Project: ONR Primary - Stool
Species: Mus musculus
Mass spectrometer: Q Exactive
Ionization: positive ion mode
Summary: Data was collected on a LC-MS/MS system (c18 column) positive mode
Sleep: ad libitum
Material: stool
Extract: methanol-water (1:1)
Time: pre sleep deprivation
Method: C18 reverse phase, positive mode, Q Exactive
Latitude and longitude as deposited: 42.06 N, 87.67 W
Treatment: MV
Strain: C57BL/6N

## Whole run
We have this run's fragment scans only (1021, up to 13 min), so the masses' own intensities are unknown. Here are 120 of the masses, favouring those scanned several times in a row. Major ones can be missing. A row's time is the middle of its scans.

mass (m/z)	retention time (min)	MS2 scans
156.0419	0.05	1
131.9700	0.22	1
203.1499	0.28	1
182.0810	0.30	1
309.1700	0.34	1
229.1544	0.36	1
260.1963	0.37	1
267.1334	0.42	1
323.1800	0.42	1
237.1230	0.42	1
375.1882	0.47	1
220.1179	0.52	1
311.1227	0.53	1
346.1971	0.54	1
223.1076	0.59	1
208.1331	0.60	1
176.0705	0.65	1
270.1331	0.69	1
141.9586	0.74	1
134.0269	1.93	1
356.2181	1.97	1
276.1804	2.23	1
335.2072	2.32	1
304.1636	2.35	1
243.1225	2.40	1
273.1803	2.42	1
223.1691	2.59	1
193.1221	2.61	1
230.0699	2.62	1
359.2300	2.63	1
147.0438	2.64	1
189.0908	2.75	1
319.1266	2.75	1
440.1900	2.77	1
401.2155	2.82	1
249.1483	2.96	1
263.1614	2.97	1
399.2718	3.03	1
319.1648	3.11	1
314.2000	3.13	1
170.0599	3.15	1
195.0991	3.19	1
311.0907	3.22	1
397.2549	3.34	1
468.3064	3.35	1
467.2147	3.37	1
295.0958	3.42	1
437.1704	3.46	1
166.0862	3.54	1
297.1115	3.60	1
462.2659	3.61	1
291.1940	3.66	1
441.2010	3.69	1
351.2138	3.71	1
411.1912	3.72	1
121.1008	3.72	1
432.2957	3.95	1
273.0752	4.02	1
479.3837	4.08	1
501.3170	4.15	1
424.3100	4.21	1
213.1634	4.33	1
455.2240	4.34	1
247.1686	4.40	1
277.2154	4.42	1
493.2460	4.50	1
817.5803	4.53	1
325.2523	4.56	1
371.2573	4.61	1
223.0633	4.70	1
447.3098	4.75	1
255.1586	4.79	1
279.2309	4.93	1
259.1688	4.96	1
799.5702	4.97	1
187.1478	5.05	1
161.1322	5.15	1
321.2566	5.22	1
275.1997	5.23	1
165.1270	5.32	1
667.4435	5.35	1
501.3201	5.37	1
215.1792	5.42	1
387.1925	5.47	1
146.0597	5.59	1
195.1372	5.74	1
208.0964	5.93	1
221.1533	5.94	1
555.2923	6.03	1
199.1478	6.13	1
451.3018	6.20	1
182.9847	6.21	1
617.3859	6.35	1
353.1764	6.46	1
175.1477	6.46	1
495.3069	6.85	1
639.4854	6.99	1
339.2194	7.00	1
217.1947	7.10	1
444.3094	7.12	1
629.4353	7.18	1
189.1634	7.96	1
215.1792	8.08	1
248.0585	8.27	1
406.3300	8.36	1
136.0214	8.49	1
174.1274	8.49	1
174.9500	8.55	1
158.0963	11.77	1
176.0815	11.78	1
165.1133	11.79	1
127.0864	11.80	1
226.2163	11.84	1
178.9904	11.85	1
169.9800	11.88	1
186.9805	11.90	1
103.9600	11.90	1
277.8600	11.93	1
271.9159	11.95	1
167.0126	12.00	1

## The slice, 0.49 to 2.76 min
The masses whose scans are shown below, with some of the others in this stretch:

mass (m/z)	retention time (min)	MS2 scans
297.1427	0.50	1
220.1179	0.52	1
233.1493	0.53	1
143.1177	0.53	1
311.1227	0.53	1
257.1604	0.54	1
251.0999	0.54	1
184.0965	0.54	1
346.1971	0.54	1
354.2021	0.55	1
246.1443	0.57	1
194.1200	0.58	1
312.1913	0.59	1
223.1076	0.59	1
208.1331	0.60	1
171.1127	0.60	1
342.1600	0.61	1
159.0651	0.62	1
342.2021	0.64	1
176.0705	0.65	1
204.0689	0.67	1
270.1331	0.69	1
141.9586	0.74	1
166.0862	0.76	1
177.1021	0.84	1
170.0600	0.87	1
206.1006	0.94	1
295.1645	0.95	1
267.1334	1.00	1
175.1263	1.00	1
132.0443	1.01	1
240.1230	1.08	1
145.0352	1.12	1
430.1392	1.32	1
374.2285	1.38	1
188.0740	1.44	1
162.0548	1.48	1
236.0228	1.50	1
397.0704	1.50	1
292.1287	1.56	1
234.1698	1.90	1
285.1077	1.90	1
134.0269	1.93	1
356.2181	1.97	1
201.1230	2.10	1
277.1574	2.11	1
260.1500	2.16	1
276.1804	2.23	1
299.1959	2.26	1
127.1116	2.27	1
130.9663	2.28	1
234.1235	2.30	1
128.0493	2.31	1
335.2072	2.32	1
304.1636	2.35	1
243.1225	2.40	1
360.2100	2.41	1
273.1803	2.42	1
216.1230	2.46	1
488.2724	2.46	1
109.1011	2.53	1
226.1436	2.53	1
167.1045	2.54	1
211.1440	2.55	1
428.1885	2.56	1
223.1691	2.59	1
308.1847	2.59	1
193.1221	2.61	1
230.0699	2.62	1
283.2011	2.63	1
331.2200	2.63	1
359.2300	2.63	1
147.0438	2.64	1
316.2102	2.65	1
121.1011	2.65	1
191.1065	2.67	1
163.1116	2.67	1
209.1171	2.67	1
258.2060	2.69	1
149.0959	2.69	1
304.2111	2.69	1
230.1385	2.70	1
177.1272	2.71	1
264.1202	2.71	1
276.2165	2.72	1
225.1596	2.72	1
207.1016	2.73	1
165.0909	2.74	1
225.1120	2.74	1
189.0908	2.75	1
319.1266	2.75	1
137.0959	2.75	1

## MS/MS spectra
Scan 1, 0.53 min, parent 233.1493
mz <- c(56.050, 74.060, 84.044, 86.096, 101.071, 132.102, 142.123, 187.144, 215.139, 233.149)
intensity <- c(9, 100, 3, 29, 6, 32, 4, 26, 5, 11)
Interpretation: Ion C10H21N2O4+, likely [M+H]+ of C10H20N2O4; structure open. Confidence 0.99.
Peak formulas, by exact mass: 233.149: C10H21N2O4+ (precursor) | 215.139: C10H19N2O3+ (loss of H2O) | 187.144: C9H19N2O2+ (loss of CH2O2) | 132.102: C6H14NO2+ | 101.071: C4H9N2O+ | 86.096: C5H12N+ | 74.060: C3H8NO+ | 56.050: C3H6N+

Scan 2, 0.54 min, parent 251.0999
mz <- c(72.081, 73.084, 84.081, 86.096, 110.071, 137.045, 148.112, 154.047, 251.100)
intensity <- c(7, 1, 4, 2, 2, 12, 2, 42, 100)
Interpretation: Ion C10H16N2NaO4+, likely [M+Na]+ of C10H16N2O4; structure open. Another ion of the same compound would help confirm this. Confidence 0.92.
Peak formulas, by exact mass: 251.100: C10H16N2NaO4+ (precursor) | 154.047: C5H9NNaO3+ (loss of C5H7NO) | 84.081: C5H10N+ | 72.081: C4H10N+

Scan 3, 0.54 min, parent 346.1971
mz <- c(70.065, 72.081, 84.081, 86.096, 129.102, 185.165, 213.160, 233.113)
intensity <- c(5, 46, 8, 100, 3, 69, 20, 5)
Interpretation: [M+H]+ of C15H27N3O6; a weak lead is Leu-Asp-Val, CC(C)CC(N)C(=O)NC(CC(=O)O)C(=O)NC(C(=O)O)C(C)C or something close to it. Confidence 0.51.
Peak formulas, by exact mass: 233.113: C9H17N2O5+ | 213.160: C11H21N2O2+ | 185.165: C10H21N2O+ | 86.096: C5H12N+ | 84.081: C5H10N+ | 72.081: C4H10N+ | 70.065: C4H8N+

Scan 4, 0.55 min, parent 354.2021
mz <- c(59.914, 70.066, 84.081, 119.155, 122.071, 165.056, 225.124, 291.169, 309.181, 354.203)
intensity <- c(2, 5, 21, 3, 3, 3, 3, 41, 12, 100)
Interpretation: Tentative composition C17H28N3O5+. Confidence 0.64.
Peak formulas, by exact mass: 354.203: C17H28N3O5+ (precursor) | 309.181: C16H25N2O4+ (loss of CH3NO) | 291.169: C16H23N2O3+ (loss of CH5NO2) | 122.071: C6H8N3+ | 84.081: C5H10N+ | 70.066: C4H8N+

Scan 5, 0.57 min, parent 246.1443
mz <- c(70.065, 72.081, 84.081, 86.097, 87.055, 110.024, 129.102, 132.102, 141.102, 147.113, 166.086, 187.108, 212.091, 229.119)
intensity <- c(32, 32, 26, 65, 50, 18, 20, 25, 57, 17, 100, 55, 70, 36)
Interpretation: Comes out with scan 2, and together they fit one molecule, C10H16N2O4, as [M+Na]+ there and [M+NH4]+ here. That would make the ion C10H20N3O4+.
Peak formulas, by exact mass: 229.119: C10H17N2O4+ (loss of NH3) | 187.108: C8H15N2O3+ (loss of C2H5NO) | 166.086: C9H12NO2+ | 141.102: C7H13N2O+ | 132.102: C6H14NO2+ | 129.102: C6H13N2O+ | 110.024: C5H4NO2+ | 87.055: C3H7N2O+ | 86.097: C5H12N+ | 84.081: C5H10N+ | 72.081: C4H10N+ | 70.065: C4H8N+

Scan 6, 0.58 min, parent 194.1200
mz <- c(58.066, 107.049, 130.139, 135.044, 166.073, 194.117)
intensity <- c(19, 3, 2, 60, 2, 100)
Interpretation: Ion C11H16NO2+, likely [M+H]+ of C11H15NO2; structure open. Confidence 0.86.
Peak formulas, by exact mass: 194.117: C11H16NO2+ (precursor) | 135.044: C8H7O2+ (loss of C3H9N) | 107.049: C7H7O+ (loss of C4H9NO) | 58.066: C3H8N+
Chance of each structure for C11H15NO2 [M+H]+: Butyl 4-aminobenzoate, CCCCOC(=O)c1ccc(N)cc1: 0.20 | pentyl pyridine-4-carboxylate, CCCCCOC(=O)c1ccncc1: 0.04 | not listed: 0.76

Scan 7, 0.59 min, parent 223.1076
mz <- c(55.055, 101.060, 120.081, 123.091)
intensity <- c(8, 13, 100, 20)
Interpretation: Ion C11H15N2O3+, likely [M+H]+ of C11H14N2O3; structure open. Confidence 0.95.
Peak formulas, by exact mass: 123.091: C7H11N2+ | 120.081: C8H10N+ | 101.060: C5H9O2+ | 55.055: C4H7+

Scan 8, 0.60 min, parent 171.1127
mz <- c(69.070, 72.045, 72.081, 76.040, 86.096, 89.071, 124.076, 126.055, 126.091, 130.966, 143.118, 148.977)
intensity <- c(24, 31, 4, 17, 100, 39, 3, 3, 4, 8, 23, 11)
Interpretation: The ion is C8H15N2O2+. Confidence 1.00.
Peak formulas, by exact mass: 143.118: C7H15N2O+ (loss of CO) | 126.091: C7H12NO+ (loss of CH3NO) | 89.071: C3H9N2O+ (loss of C5H6O) | 86.096: C5H12N+ (loss of C3H3NO2) | 76.040: C2H6NO2+ (loss of C6H9N) | 72.045: C3H6NO+ (loss of C5H9NO) | 69.070: C5H9+

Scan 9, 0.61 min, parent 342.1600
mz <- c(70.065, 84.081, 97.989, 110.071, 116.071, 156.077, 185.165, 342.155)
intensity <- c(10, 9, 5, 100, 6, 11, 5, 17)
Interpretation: By mass alone: 116.071 C5H10NO2+, 110.071 C5H8N3+, 84.081 C5H10N+, 70.065 C4H8N+. Candidate ion formulas, none certain: C19H21FN3O2+, score 0.47. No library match.

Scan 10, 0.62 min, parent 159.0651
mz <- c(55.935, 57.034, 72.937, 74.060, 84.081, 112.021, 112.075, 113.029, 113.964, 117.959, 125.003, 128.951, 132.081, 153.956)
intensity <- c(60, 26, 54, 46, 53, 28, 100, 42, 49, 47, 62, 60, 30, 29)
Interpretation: By mass alone: 57.034 C3H5O+. No formula scored well. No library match.

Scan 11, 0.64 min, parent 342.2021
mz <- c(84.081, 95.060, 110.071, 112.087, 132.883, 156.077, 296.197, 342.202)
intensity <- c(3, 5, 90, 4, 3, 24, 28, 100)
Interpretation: Ion C16H28N3O5+, likely [M+H]+ of C16H27N3O5; structure open. Confidence 0.88.
Peak formulas, by exact mass: 342.202: C16H28N3O5+ (precursor) | 296.197: C15H26N3O3+ (loss of CH2O2) | 156.077: C6H10N3O2+ | 112.087: C5H10N3+ | 110.071: C5H8N3+ | 95.060: C5H7N2+
Chance of each structure for C16H27N3O5 [M+H]+: O=C(CC(O)CCCCCCCO)NC(Cc1cnc[nH]1)C(=O)O (in silico): 0.16 | not listed: 0.84

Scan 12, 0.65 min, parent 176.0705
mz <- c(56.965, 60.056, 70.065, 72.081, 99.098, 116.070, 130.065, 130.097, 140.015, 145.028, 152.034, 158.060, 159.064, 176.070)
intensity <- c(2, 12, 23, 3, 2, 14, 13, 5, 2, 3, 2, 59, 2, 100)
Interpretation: Ion C10H10NO2+, likely [M+H]+ of C10H9NO2; structure open. Confidence 0.84.
Peak formulas, by exact mass: 176.070: C10H10NO2+ (precursor) | 158.060: C10H8NO+ (loss of H2O) | 145.028: C9H5O2+ (loss of CH5N) | 130.065: C9H8N+ (loss of CH2O2)

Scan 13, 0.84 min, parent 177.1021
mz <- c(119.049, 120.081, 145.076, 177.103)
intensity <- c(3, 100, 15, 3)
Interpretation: The ion is C10H13N2O+. Confidence 0.96.
Peak formulas, by exact mass: 177.103: C10H13N2O+ (precursor) | 145.076: C9H9N2+ (loss of CH4O) | 120.081: C8H10N+ (loss of C2H3NO)
Chance of each structure for C10H12N2O [M+H]+: 2-amino-1-(2,3-dihydroindol-1-yl)ethanone, NCC(=O)N1CCc2ccccc21: 0.12 | not listed: 0.88

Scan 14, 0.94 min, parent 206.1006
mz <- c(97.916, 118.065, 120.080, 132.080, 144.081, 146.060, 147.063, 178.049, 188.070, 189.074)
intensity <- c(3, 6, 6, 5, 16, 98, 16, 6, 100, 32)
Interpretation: Likely Tryptophan, NC(Cc1c[nH]c2ccccc12)C(=O)O (C11H12N2O2, [M+H]+). What was isolated is the M+1 isotope of that ion. Confidence 0.73.

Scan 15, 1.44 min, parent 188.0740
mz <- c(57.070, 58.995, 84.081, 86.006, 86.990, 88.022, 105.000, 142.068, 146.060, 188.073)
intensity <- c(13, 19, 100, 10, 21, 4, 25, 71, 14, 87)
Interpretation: Ion C8H14NO2S+, likely [M+H]+ of C8H13NO2S; structure open. Confidence 0.91.
Peak formulas, by exact mass: 188.073: C8H14NO2S+ (precursor) | 142.068: C7H12NS+ (loss of CH2O2) | 105.000: C3H5O2S+ (loss of C5H9N) | 88.022: C3H6NS+ | 86.990: C3H3OS+ | 86.006: C3H4NS+ | 84.081: C5H10N+ | 58.995: C2H3S+ | 57.070: C4H9+
Chance of each structure for C8H13NO2S [M+H]+: 2-butan-2-yl-4,5-dihydro-1,3-thiazole-4-carboxylic acid, CCC(C)C1=NC(C(=O)O)CS1: 0.34 | CCCCC1=NC(C(=O)O)CS1 (in silico): 0.11 | not listed: 0.55

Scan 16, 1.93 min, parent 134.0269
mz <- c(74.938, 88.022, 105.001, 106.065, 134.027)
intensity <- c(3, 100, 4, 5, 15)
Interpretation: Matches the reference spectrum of Thiazolidine-4-carboxylic acid. Formula C4H7NO2S, ion [M+H]+, structure O=C(O)C1CSCN1. A positional isomer or stereoisomer could give the same spectrum.
Peak formulas, by exact mass: 134.027: C4H8NO2S+ (precursor) | 105.001: C3H5O2S+ (loss of CH3N) | 88.022: C3H6NS+ (loss of CH2O2)

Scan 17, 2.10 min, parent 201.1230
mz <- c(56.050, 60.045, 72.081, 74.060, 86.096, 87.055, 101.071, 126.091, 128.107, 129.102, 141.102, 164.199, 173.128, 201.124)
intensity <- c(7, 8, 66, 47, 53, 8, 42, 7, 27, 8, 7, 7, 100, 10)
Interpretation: The ion is C9H17N2O3+. Confidence 0.99.
Peak formulas, by exact mass: 201.124: C9H17N2O3+ (precursor) | 173.128: C8H17N2O2+ (loss of CO) | 141.102: C7H13N2O+ (loss of C2H4O2) | 129.102: C6H13N2O+ (loss of C3H4O2) | 128.107: C7H14NO+ (loss of C2H3NO2) | 126.091: C7H12NO+ (loss of C2H5NO2) | 101.071: C4H9N2O+ | 87.055: C3H7N2O+ | 86.096: C5H12N+ | 74.060: C3H8NO+ | 72.081: C4H10N+ | 60.045: C2H6NO+ | 56.050: C3H6N+

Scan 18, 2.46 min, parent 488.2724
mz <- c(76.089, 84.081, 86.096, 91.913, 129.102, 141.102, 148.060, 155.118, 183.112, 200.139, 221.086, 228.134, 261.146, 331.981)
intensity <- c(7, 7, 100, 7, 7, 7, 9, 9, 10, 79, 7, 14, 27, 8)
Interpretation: Ion C21H38N5O8+, likely [M+H]+ of C21H37N5O8; structure open. Confidence 0.97.
Peak formulas, by exact mass: 228.134: C10H18N3O3+ | 200.139: C9H18N3O2+ | 183.112: C9H15N2O2+ | 155.118: C8H15N2O+ | 148.060: C5H10NO4+ | 141.102: C7H13N2O+ | 129.102: C6H13N2O+ | 86.096: C5H12N+ | 84.081: C5H10N+

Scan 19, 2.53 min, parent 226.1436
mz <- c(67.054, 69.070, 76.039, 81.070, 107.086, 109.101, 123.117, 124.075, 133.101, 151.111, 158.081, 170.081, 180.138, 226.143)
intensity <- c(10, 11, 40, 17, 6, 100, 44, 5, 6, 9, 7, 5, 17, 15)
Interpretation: The ion is C12H20NO3+. Confidence 1.00. Likely class: Carboxylic acids and derivatives.
Peak formulas, by exact mass: 226.143: C12H20NO3+ (precursor) | 180.138: C11H18NO+ (loss of CH2O2) | 170.081: C8H12NO3+ (loss of C4H8) | 158.081: C7H12NO3+ (loss of C5H8) | 151.111: C10H15O+ (loss of C2H5NO2) | 133.101: C10H13+ (loss of C2H7NO3) | 124.075: C7H10NO+ | 123.117: C9H15+ | 109.101: C8H13+ | 107.086: C8H11+ | 81.070: C6H9+ | 76.039: C2H6NO2+ | 69.070: C5H9+ | 67.054: C5H7+

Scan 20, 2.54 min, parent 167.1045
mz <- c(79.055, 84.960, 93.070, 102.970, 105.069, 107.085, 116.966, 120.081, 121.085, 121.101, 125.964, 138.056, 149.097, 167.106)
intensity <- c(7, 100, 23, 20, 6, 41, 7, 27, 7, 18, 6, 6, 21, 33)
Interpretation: By mass alone: 120.081 C8H10N+, 107.085 C8H11+, 105.069 C8H9+, 93.070 C7H9+. No formula scored well. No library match.

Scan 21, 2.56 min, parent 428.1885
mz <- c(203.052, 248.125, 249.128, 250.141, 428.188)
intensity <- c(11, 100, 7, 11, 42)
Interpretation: Ion C18H31NNaO9+, likely [M+Na]+ of C18H31NO9; structure open. Confidence 0.91.
Peak formulas, by exact mass: 428.188: C18H31NNaO9+ (precursor) | 250.141: C12H21NNaO3+ | 248.125: C12H19NNaO3+ | 203.052: C6H12NaO6+

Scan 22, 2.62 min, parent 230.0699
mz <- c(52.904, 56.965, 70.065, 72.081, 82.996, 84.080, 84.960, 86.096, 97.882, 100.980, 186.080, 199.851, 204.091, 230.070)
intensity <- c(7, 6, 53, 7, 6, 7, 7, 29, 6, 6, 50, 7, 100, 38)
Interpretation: Mass differences fit CO2 to 186.080. By mass alone: 86.096 C5H12N+, 84.080 C5H10N+, 72.081 C4H10N+, 70.065 C4H8N+. No formula scored well. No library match.

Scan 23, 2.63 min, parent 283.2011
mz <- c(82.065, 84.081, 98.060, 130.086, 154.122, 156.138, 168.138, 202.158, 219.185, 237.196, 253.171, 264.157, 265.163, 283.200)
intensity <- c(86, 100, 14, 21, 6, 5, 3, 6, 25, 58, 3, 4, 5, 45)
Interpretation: The ion is C15H27N2O3+. Confidence 0.96.
Peak formulas, by exact mass: 283.200: C15H27N2O3+ (precursor) | 237.196: C14H25N2O+ (loss of CH2O2) | 219.185: C14H23N2+ (loss of CH2O2 + H2O) | 202.158: C14H20N+ | 156.138: C9H18NO+ | 154.122: C9H16NO+ | 130.086: C6H12NO2+ | 98.060: C5H8NO+ | 84.081: C5H10N+ | 82.065: C5H8N+

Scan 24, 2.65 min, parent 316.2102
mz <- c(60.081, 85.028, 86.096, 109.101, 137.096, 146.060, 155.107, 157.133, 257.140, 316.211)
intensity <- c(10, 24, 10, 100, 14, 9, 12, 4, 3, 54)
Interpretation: The ion is C16H30NO5+. Confidence 1.00.
Peak formulas, by exact mass: 316.211: C16H30NO5+ (precursor) | 155.107: C9H15O2+ | 146.060: C9H8NO+ | 137.096: C9H13O+ | 109.101: C8H13+ | 86.096: C5H12N+ | 85.028: C4H5O2+ | 60.081: C3H10N+

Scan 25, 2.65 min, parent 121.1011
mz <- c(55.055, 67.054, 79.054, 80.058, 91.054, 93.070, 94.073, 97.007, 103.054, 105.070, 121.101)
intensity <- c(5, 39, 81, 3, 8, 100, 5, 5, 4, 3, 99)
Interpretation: The ion is C9H13+. Confidence 1.00.
Peak formulas, by exact mass: 121.101: C9H13+ (precursor) | 93.070: C7H9+ (loss of C2H4) | 91.054: C7H7+ (loss of C2H6) | 79.054: C6H7+ (loss of C3H6) | 67.054: C5H7+ (loss of C4H6) | 55.055: C4H7+ (loss of C5H6)

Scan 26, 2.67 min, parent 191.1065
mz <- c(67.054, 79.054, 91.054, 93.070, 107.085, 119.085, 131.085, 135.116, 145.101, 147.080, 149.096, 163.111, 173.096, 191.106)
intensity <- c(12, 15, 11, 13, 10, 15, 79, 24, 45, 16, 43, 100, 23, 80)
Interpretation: The ion is C12H15O2+. Confidence 1.00.
Peak formulas, by exact mass: 191.106: C12H15O2+ (precursor) | 173.096: C12H13O+ (loss of H2O) | 163.111: C11H15O+ (loss of CO) | 149.096: C10H13O+ (loss of C2H2O) | 147.080: C10H11O+ (loss of C2H4O) | 145.101: C11H13+ (loss of CH2O2) | 135.116: C10H15+ (loss of C2O2) | 131.085: C10H11+ (loss of C2H4O2) | 119.085: C9H11+ (loss of C3H4O2) | 107.085: C8H11+ (loss of C4H4O2) | 93.070: C7H9+ (loss of C5H6O2) | 91.054: C7H7+ | 79.054: C6H7+ | 67.054: C5H7+

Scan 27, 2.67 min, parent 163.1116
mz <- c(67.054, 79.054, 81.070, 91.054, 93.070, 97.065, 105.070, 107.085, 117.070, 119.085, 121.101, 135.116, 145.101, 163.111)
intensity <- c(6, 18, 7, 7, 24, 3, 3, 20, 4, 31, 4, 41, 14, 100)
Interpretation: The ion is C11H15O+. Confidence 1.00.
Peak formulas, by exact mass: 163.111: C11H15O+ (precursor) | 145.101: C11H13+ (loss of H2O) | 135.116: C10H15+ (loss of CO) | 121.101: C9H13+ (loss of C2H2O) | 119.085: C9H11+ (loss of C2H4O) | 117.070: C9H9+ (loss of C2H6O) | 107.085: C8H11+ (loss of C3H4O) | 105.070: C8H9+ (loss of C3H6O) | 97.065: C6H9O+ (loss of C5H6) | 93.070: C7H9+ (loss of C4H6O) | 91.054: C7H7+ (loss of C4H8O) | 81.070: C6H9+ (loss of C5H6O) | 79.054: C6H7+ (loss of C5H8O) | 67.054: C5H7+ (loss of C6H8O)

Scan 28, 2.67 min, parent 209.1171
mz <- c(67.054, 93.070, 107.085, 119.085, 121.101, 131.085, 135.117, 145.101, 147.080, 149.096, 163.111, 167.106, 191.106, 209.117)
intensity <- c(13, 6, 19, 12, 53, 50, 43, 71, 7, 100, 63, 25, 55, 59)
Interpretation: [M+H-H2O]+ of C12H18O4; a weak lead is 12-hydroxyjasmonic acid, O=C(O)CC1CCC(=O)C1CC=CCCO or something close to it. Confidence 0.63.
Peak formulas, by exact mass: 209.117: C12H17O3+ (precursor) | 191.106: C12H15O2+ (loss of H2O) | 167.106: C10H15O2+ (loss of C2H2O) | 163.111: C11H15O+ (loss of CH2O2) | 149.096: C10H13O+ (loss of C2H4O2) | 147.080: C10H11O+ (loss of C2H6O2) | 145.101: C11H13+ (loss of CH2O2 + H2O) | 135.117: C10H15+ (loss of C2H2O3) | 131.085: C10H11+ (loss of C2H6O3) | 121.101: C9H13+ (loss of C3H4O3) | 119.085: C9H11+ (loss of C3H6O3) | 107.085: C8H11+ | 93.070: C7H9+ | 67.054: C5H7+
Chance of each structure for C12H18O4 [M+H-H2O]+: 12-hydroxyjasmonic acid, O=C(O)CC1CCC(=O)C1CC=CCCO: 0.22 | 4'-hydroxyjasmonic acid, CC(O)C=CCC1C(=O)CCC1CC(=O)O: 0.06 | not listed: 0.72

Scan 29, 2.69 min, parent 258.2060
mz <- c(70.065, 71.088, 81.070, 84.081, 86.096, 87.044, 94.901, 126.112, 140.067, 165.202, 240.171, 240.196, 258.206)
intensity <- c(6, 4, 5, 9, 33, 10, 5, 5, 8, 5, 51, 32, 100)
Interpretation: Tentative composition C14H28NO3+. Confidence 0.63.
Peak formulas, by exact mass: 258.206: C14H28NO3+ (precursor) | 240.196: C14H26NO2+ (loss of H2O) | 87.044: C4H7O2+ | 86.096: C5H12N+ | 84.081: C5H10N+ | 81.070: C6H9+ | 70.065: C4H8N+

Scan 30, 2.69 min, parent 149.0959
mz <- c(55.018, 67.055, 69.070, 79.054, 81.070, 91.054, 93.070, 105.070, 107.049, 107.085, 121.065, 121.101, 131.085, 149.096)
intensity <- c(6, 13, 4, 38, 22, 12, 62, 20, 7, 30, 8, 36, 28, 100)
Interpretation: The ion is C10H13O+. May be an in-source fragment. Confidence 1.00.
Peak formulas, by exact mass: 149.096: C10H13O+ (precursor) | 131.085: C10H11+ (loss of H2O) | 121.101: C9H13+ (loss of CO) | 121.065: C8H9O+ (loss of C2H4) | 107.085: C8H11+ (loss of C2H2O) | 107.049: C7H7O+ (loss of C3H6) | 105.070: C8H9+ (loss of C2H4O) | 93.070: C7H9+ (loss of C3H4O) | 91.054: C7H7+ (loss of C3H6O) | 81.070: C6H9+ (loss of C4H4O) | 79.054: C6H7+ (loss of C4H6O) | 69.070: C5H9+ (loss of C5H4O) | 67.055: C5H7+ (loss of C5H6O) | 55.018: C3H3O+ (loss of C7H10)

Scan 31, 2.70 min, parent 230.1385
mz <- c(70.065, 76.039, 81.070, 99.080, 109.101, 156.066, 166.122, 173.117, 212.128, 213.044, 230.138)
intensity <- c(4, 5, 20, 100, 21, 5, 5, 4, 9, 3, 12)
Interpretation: The ion is C11H20NO4+. Confidence 1.00.
Peak formulas, by exact mass: 230.138: C11H20NO4+ (precursor) | 212.128: C11H18NO3+ (loss of H2O) | 166.122: C10H16NO+ (loss of CH2O2 + H2O) | 156.066: C7H10NO3+ (loss of C4H10O) | 109.101: C8H13+ | 99.080: C6H11O+ | 81.070: C6H9+ | 76.039: C2H6NO2+

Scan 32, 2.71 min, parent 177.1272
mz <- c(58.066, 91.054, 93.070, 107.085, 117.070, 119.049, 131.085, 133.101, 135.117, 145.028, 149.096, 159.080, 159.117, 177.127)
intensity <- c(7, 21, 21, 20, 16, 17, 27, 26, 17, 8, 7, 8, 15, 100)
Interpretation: The ion is C12H17O+. Confidence 1.00.
Peak formulas, by exact mass: 177.127: C12H17O+ (precursor) | 159.117: C12H15+ (loss of H2O) | 149.096: C10H13O+ (loss of C2H4) | 135.117: C10H15+ (loss of C2H2O) | 133.101: C10H13+ (loss of C2H4O) | 131.085: C10H11+ (loss of C2H6O) | 119.049: C8H7O+ (loss of C4H10) | 117.070: C9H9+ (loss of C3H8O) | 107.085: C8H11+ (loss of C4H6O) | 93.070: C7H9+ (loss of C5H8O) | 91.054: C7H7+ (loss of C5H10O)

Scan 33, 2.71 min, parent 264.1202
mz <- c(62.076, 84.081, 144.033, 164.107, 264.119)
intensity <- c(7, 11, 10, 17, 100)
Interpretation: Tentative composition C12H19NNaO4+. Another ion of the same compound would help confirm this. Confidence 0.67.
Peak formulas, by exact mass: 264.119: C12H19NNaO4+ (precursor) | 164.107: C10H14NO+ | 84.081: C5H10N+

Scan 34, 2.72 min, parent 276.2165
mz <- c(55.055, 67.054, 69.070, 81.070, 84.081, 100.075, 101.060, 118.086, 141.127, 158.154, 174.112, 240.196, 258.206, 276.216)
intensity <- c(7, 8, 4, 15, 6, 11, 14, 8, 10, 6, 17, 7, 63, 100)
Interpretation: Ion C14H30NO4+, likely [M+H]+ of C14H29NO4; structure open. Confidence 0.95.
Peak formulas, by exact mass: 276.216: C14H30NO4+ (precursor) | 258.206: C14H28NO3+ (loss of H2O) | 240.196: C14H26NO2+ (loss of 2 H2O) | 174.112: C8H16NO3+ | 158.154: C9H20NO+ | 141.127: C9H17O+ | 118.086: C5H12NO2+ | 101.060: C5H9O2+ | 100.075: C5H10NO+ | 84.081: C5H10N+ | 81.070: C6H9+ | 69.070: C5H9+ | 67.054: C5H7+ | 55.055: C4H7+

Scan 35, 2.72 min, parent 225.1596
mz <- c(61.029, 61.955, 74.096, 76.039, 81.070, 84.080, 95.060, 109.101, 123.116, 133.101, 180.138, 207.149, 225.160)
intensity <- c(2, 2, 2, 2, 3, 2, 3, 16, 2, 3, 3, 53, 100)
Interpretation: The ion is C12H21N2O2+. Confidence 0.98.
Peak formulas, by exact mass: 225.160: C12H21N2O2+ (precursor) | 207.149: C12H19N2O+ (loss of H2O) | 180.138: C11H18NO+ (loss of CH3NO) | 133.101: C10H13+ (loss of C2H8N2O2) | 123.116: C9H15+ | 109.101: C8H13+ | 95.060: C5H7N2+ | 81.070: C6H9+ | 76.039: C2H6NO2+

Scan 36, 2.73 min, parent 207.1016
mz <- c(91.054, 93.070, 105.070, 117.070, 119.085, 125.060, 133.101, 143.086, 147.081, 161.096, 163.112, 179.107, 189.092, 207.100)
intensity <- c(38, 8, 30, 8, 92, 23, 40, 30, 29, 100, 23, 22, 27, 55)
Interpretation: Level 3: related to the [M+H]+ ion of 2-Methyl-3-methoxy-4-phenylbutyric acid, COC(Cc1ccccc1)C(C)C(=O)O, with -H2 (-2.0157 Da). So [M+H]+ of C12H14O3. Treat the relationship as a lead only.
Peak formulas, by exact mass: 207.100: C12H15O3+ (precursor) | 189.092: C12H13O2+ (loss of H2O) | 179.107: C11H15O2+ (loss of CO) | 163.112: C11H15O+ (loss of CO2) | 161.096: C11H13O+ (loss of CH2O2) | 147.081: C10H11O+ (loss of C2H4O2) | 143.086: C11H11+ (loss of CH2O2 + H2O) | 133.101: C10H13+ (loss of C2H2O3) | 119.085: C9H11+ (loss of C3H4O3) | 117.070: C9H9+ (loss of C3H6O3) | 105.070: C8H9+ | 93.070: C7H9+ | 91.054: C7H7+

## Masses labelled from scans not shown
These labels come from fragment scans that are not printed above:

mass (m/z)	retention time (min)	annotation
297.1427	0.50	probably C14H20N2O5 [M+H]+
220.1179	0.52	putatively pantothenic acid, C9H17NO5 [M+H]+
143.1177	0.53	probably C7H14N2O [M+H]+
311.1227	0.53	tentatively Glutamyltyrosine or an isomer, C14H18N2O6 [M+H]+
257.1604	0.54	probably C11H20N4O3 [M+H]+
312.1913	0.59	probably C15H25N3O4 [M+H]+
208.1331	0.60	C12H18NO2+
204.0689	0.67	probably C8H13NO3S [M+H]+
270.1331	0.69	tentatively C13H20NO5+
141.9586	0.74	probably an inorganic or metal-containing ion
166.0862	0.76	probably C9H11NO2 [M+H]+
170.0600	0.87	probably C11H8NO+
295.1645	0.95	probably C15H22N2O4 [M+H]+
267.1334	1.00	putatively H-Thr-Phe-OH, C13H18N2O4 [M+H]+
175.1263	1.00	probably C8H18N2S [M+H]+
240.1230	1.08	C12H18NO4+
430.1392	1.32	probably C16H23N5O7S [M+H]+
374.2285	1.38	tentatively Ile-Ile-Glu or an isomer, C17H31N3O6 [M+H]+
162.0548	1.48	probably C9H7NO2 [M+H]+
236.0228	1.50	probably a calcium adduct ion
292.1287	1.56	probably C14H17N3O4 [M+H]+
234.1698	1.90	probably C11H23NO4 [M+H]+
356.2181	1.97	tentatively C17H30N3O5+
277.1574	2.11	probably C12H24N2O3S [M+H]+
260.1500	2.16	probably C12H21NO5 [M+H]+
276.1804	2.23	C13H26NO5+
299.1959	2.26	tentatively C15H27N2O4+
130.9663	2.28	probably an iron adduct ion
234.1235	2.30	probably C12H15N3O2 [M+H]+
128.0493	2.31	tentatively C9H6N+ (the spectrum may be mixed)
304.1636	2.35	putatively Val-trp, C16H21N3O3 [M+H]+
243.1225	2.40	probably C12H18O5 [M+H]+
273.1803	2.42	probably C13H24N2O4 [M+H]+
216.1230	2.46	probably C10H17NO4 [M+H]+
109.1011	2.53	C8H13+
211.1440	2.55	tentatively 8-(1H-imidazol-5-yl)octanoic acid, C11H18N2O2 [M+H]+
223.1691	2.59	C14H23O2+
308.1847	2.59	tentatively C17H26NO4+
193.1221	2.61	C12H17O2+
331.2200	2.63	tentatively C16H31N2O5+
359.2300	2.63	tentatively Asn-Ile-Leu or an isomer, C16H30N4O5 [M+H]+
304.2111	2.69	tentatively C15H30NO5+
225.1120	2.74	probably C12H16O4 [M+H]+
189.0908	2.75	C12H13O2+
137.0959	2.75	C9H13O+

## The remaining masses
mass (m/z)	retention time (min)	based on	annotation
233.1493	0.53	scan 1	probably C10H20N2O4 [M+H]+
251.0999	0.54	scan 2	probably C10H16N2O4 [M+Na]+
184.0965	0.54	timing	probably [M+H-2H2O]+ of the molecule that gives 220.1179 (putatively pantothenic acid)
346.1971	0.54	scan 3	tentatively Leu-Asp-Val or an isomer, C15H27N3O6 [M+H]+
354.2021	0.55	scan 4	tentatively C17H28N3O5+
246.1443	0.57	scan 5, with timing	probably [M+NH4]+ of the molecule that gives 251.0999 (C10H16N2O4)
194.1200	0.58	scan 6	probably C11H15NO2 [M+H]+
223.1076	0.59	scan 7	probably C11H14N2O3 [M+H]+
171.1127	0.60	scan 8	C8H15N2O2+
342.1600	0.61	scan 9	not assigned
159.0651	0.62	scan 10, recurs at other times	not assigned (perhaps background, or a peak's tail)
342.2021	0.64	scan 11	probably C16H27N3O5 [M+H]+
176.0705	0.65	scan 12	probably C10H9NO2 [M+H]+
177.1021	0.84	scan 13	C10H13N2O+
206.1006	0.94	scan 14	perhaps an isotope peak of C11H13N2O2+
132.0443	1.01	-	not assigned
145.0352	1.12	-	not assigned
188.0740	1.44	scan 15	probably C8H13NO2S [M+H]+
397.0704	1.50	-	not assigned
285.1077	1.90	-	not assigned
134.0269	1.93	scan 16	putatively Thiazolidine-4-carboxylic acid, C4H7NO2S [M+H]+
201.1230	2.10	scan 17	C9H17N2O3+
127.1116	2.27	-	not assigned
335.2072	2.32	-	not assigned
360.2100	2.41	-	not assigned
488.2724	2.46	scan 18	probably C21H37N5O8 [M+H]+
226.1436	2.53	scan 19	C12H20NO3+
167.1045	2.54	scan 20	not assigned
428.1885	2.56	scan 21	probably C18H31NO9 [M+Na]+
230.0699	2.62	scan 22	not assigned
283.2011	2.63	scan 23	C15H27N2O3+
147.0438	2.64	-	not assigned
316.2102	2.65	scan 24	C16H30NO5+
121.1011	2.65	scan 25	C9H13+
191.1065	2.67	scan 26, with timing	probably [M+H-2H2O]+ of the molecule that gives 209.1171 (tentatively 12-hydroxyjasmonic acid or an isomer)
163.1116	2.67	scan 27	C11H15O+
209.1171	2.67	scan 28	tentatively 12-hydroxyjasmonic acid or an isomer, C12H18O4 [M+H-H2O]+
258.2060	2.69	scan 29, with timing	probably [M+H-H2O]+ of the molecule that gives 276.2165 (C14H29NO4)
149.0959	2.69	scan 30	C10H13O+
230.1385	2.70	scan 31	C11H20NO4+
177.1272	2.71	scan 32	C12H17O+
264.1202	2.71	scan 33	tentatively C12H19NNaO4+
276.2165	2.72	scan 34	probably C14H29NO4 [M+H]+
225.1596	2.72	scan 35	C12H21N2O2+
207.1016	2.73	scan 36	probably C12H14O3 [M+H]+
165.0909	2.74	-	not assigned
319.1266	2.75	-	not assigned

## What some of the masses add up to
- At 0.52 min, 2 masses probably come from one molecule, putatively pantothenic acid (C9H17NO5): 220.1179 [M+H]+ and 184.0965 [M+H-2H2O]+.
- At 0.54 min, 2 masses probably come from one molecule, C10H16N2O4: 251.0999 [M+Na]+ and 246.1443 [M+NH4]+.
- At 2.67 min, 2 masses probably come from one molecule, tentatively 12-hydroxyjasmonic acid or an isomer (C12H18O4): 209.1171 [M+H-H2O]+ and 191.1065 [M+H-2H2O]+.
- At 2.72 min, 2 masses probably come from one molecule, C14H29NO4: 276.2165 [M+H]+ and 258.2060 [M+H-H2O]+.